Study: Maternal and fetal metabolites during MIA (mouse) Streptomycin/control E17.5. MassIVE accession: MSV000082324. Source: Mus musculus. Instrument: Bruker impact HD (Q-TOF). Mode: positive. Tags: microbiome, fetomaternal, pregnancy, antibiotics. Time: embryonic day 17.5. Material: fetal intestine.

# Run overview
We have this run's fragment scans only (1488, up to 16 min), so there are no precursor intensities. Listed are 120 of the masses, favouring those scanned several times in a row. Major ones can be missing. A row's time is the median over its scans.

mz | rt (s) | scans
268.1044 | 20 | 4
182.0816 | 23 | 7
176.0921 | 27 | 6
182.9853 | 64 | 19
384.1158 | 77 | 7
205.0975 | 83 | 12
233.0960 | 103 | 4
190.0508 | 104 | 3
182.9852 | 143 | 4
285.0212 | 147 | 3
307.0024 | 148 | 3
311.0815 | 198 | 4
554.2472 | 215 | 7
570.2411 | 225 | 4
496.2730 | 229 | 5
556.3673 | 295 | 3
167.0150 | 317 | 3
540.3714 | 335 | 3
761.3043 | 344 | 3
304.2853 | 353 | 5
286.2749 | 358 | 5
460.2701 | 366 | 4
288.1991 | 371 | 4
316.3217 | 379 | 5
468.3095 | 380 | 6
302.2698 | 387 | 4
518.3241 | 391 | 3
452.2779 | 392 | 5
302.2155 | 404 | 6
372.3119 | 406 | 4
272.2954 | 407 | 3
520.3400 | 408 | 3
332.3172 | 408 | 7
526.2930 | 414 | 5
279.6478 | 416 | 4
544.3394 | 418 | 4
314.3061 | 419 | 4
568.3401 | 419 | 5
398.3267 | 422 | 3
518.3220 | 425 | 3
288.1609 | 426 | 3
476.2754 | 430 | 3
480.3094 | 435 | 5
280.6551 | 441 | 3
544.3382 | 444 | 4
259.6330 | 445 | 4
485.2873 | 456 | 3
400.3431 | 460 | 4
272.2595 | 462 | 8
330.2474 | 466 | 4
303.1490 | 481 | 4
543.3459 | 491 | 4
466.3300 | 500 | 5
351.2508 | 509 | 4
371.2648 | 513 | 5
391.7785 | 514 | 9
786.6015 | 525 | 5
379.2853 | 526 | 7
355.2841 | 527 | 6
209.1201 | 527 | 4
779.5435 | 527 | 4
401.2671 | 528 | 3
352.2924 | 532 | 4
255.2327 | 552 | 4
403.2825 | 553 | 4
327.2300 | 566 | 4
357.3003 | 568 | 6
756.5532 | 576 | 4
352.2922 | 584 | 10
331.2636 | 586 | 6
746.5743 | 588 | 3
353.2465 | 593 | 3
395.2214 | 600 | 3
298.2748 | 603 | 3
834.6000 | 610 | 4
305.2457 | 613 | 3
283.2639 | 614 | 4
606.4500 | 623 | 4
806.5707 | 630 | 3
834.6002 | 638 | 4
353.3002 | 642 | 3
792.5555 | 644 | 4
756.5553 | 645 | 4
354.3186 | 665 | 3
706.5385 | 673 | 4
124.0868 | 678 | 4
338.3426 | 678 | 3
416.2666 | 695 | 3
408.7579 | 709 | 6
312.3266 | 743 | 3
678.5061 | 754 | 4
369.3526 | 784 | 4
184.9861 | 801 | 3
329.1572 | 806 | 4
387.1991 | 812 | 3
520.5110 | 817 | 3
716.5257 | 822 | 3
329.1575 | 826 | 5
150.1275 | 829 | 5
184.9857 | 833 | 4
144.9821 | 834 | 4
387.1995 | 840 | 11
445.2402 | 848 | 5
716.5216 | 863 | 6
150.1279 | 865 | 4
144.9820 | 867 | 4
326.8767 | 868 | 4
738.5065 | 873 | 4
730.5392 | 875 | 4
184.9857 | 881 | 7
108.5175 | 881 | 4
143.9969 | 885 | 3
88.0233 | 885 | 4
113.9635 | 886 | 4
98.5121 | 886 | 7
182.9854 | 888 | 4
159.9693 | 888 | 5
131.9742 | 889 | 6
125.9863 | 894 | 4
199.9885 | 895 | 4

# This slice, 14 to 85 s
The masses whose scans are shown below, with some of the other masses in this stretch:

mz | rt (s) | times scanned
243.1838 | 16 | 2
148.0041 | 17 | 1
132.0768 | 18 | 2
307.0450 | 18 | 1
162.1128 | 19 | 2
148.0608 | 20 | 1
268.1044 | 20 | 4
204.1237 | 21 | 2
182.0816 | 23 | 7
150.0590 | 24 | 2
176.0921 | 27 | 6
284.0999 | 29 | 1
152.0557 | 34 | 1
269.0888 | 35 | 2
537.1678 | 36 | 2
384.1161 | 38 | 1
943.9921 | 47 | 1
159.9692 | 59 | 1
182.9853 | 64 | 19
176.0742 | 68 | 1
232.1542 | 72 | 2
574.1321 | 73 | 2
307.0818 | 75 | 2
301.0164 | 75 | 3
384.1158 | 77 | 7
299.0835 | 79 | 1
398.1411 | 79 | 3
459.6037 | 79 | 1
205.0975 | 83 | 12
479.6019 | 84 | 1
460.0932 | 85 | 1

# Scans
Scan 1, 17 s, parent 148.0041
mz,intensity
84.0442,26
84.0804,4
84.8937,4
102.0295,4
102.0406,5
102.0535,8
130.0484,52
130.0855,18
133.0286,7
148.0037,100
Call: Tentative composition C2H7NNaO3S+.

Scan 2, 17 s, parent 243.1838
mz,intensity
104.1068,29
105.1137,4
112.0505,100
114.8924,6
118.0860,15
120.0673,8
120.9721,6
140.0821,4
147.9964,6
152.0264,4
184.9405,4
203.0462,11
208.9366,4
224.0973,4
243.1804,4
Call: Unassigned.

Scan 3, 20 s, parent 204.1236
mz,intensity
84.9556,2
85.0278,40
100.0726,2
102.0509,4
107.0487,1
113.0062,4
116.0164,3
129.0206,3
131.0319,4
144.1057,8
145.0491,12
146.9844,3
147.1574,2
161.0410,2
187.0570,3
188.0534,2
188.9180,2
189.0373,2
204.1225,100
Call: Ion formula C9H18NO4+; adduct and structure open. Estimated probability 1.00.
Assigned peaks:
  204.1225 = precursor
  145.0491 = C6H9O4+ loss of C3H9N
  85.0278 = C4H5O2+

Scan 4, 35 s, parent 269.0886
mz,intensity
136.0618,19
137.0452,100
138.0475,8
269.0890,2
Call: Best structure, with high confidence: Inosine, O=c1nc[nH]c2c1ncn2C1OC(CO)C(O)C1O (C10H12N4O5, [M+H]+). Estimated probability 0.91. Class: Purine nucleosides.
Assigned peaks:
  269.0890 = precursor
  137.0452 = C5H5N4O+
Ranked candidates for C10H12N4O5 [M+H]+:
  Inosine, O=c1nc[nH]c2c1ncn2C1OC(CO)C(O)C1O 91%
  other 9%

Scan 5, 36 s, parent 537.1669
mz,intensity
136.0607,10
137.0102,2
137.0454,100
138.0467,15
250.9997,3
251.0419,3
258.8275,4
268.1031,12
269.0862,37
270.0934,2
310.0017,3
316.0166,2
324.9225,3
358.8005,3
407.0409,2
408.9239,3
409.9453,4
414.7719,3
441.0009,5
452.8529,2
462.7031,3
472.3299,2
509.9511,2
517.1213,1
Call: Ion formula C20H25N8O10+; adduct and structure open. Estimated probability 0.91.
Assigned peaks:
  269.0862 = C9H17O9+
  137.0454 = C5H5N4O+

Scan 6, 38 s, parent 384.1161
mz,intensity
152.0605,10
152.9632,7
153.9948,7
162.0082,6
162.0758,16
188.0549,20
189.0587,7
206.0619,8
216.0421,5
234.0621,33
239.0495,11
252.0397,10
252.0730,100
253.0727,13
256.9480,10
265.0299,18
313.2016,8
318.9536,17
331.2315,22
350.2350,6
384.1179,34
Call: Likely formula C14H17N5O8 ([M+H]+, ion C14H18N5O8+). Estimated probability 0.96.
Assigned peaks:
  384.1179 = precursor
  265.0299 = C5H7N5O8+•
  253.0727 = C13H9N4O2+
  252.0730 = C9H10N5O4+
  234.0621 = C9H8N5O3+
  188.0549 = C7H10NO5+
  162.0758 = C6H12NO4+
Ranked candidates for C14H17N5O8 [M+H]+:
  S-N6-succinyladenosine, O=C(O)CC(Nc1ncnc2c1ncn2C1OC(CO)C(O)C1O)C(=O)O 44%
  other 56%

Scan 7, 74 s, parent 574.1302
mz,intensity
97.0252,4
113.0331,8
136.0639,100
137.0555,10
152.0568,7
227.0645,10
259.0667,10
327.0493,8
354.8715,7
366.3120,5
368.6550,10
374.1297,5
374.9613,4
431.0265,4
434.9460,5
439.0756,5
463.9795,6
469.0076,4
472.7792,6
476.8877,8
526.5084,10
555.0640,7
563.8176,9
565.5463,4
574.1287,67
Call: Likely formula C19H24N7O12P ([M+H]+, ion C19H25N7O12P+). Estimated probability 0.73.
Assigned peaks:
  574.1287 = precursor
  374.1297 = C13H20N5O8+
  152.0568 = C5H6N5O+
  137.0555 = C3H9N2O4+
Ranked candidates for C19H24N7O12P [M+H]+:
  Nc1ncnc2c1ncn2C1OC(CO)C(OP(=O)(O)OCC2OC(n3ccc(=O)[nH]c3=O)C(O)C2O)C1O 29%
  Nc1ncnc2c1ncn2C1OC(COP(=O)(O)OC2C(O)C(CO)OC2n2ccc(O)nc2=O)C(O)C1O 12%
  Uridylyladenosine, Nc1ncnc2c1ncn2C1OC(COP(=O)(O)OC2C(CO)OC(n3ccc(=O)[nH]c3=O)C2O)C(O)C1O 11%
  Nc1ncnc2c1ncn2C1OC(CC(OP(=O)(O)O)C2OC(n3ccc(=O)[nH]c3=O)C(O)C2O)C(O)C1O 5%
  Nc1ncnc2c1ncn2C1OC(CC2(CO)OC(n3ccc(=O)[nH]c3=O)C(O)C2OP(=O)(O)O)C(O)C1O 4%
  other 39%

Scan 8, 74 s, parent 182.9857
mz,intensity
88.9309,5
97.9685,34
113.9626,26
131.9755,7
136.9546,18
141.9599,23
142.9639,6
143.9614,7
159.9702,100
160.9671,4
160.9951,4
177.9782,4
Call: Likely inorganic or metal-containing ion. Estimated probability 0.80.

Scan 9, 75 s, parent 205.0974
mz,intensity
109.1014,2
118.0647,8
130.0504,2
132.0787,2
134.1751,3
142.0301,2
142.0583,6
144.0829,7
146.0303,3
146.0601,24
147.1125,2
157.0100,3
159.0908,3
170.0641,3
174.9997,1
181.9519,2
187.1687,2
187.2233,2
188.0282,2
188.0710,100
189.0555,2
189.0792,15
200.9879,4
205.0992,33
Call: Likely formula C11H12N2O2 ([M+H]+, ion C11H13N2O2+). A better scan would help confirm this. Estimated probability 0.92.
Assigned peaks:
  205.0992 = precursor
  189.0792 = C11H11NO2+•
  188.0710 = C11H10NO2+ loss of NH3
  146.0601 = C9H8NO+ loss of C2H5NO
  118.0647 = C8H8N+ loss of C3H5NO2
Ranked candidates for C11H12N2O2 [M+H]+:
  2-(1H-indol-3-ylmethylamino)acetic acid, O=C(O)CNCc1c[nH]c2ccccc12 32%
  other 68%

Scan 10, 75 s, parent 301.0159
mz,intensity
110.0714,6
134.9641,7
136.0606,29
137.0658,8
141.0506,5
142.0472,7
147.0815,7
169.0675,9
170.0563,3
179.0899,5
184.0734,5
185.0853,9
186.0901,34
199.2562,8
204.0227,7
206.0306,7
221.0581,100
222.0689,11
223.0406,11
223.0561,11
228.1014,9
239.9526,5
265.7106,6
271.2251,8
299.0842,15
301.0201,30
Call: Losses from the precursor: SO3 to 221.0581.

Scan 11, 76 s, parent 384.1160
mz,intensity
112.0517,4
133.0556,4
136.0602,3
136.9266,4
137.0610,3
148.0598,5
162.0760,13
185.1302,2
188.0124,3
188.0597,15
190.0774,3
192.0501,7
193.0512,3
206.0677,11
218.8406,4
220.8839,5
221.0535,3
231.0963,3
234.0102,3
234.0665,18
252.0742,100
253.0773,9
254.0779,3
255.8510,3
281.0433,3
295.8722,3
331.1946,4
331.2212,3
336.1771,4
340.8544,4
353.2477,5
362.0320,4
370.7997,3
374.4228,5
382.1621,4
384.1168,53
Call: [M+H]+ of C14H17N5O8; best candidate, uncertain: S-N6-succinyladenosine, O=C(O)CC(Nc1ncnc2c1ncn2C1OC(CO)C(O)C1O)C(=O)O. A better scan would help confirm this. Estimated probability 0.62.
Assigned peaks:
  384.1168 = precursor
  252.0742 = C11H12N2O5+•
  206.0677 = C8H8N5O2+
  192.0501 = C6H10NO6+
  162.0760 = C6H12NO4+
  148.0598 = C5H10NO4+
Ranked candidates for C14H17N5O8 [M+H]+:
  S-N6-succinyladenosine, O=C(O)CC(Nc1ncnc2c1ncn2C1OC(CO)C(O)C1O)C(=O)O 62%
  O=C(O)CN(CC(=O)O)c1ncnc2c1ncn2C1OC(CO)C(O)C1O 6%
  other 32%

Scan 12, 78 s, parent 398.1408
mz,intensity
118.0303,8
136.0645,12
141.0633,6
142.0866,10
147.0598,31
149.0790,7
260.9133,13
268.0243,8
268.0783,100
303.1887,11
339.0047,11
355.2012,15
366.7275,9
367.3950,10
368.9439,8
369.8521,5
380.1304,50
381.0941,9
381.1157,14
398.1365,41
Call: Losses from the precursor: H2O to 380.1304. Low-mass fragments fit 142.0866 C7H12NO2+.

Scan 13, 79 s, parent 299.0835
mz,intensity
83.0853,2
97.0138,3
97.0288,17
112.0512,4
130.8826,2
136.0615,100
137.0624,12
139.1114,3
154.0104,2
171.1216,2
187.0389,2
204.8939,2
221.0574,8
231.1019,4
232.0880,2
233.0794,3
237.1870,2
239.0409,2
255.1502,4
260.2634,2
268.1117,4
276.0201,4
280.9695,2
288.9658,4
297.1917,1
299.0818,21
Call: Low-mass fragments fit 97.0288 C5H5O2+.

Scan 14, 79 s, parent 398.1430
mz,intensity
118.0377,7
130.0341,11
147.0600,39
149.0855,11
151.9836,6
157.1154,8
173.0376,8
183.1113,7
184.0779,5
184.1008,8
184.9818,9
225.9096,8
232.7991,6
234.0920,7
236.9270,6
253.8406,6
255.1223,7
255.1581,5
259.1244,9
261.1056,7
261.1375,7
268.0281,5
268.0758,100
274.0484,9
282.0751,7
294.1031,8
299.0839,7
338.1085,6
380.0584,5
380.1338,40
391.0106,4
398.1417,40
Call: Ranked ion formulas (unconfirmed): C18H23F2N3O3P+ 0.63. Top candidate: [M+H]+ of C18H22F2N3O3P. Under C18H23F2N3O3P+: peaks explained: 268.0281 C10H8FN3O3P+, 261.1056 C12H19FO3P+, 147.0600 C10H8F+.

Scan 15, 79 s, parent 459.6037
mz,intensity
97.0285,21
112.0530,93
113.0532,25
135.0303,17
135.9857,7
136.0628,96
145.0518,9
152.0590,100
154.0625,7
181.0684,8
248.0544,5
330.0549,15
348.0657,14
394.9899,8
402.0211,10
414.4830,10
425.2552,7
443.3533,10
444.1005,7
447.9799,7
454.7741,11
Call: Low-mass fragments fit 135.0303 C5H3N4O+, 97.0285 C5H5O2+.

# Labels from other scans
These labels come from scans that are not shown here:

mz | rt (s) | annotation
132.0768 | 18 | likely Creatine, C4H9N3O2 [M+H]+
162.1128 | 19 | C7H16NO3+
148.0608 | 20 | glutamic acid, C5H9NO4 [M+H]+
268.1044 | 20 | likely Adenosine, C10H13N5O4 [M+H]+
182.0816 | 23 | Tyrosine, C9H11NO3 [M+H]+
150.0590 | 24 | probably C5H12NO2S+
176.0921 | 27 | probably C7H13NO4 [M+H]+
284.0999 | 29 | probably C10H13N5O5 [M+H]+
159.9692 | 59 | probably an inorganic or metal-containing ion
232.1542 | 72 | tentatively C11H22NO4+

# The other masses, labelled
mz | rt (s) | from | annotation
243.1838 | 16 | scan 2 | not assigned
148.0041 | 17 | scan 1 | tentatively C2H7NNaO3S+
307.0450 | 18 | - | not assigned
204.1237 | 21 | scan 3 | C9H18NO4+
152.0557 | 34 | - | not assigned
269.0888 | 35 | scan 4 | Inosine, C10H12N4O5 [M+H]+
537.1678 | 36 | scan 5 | C20H25N8O10+
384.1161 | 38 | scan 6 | probably C14H17N5O8 [M+H]+
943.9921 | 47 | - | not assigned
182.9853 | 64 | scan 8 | probably an inorganic or metal-containing ion
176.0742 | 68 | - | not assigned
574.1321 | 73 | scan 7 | probably C19H24N7O12P [M+H]+
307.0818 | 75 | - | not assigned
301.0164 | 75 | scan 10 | not assigned
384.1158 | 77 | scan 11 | tentatively S-N6-succinyladenosine, C14H17N5O8 [M+H]+
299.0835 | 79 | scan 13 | not assigned
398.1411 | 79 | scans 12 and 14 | not assigned
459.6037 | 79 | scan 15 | not assigned
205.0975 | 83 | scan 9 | probably C11H12N2O2 [M+H]+
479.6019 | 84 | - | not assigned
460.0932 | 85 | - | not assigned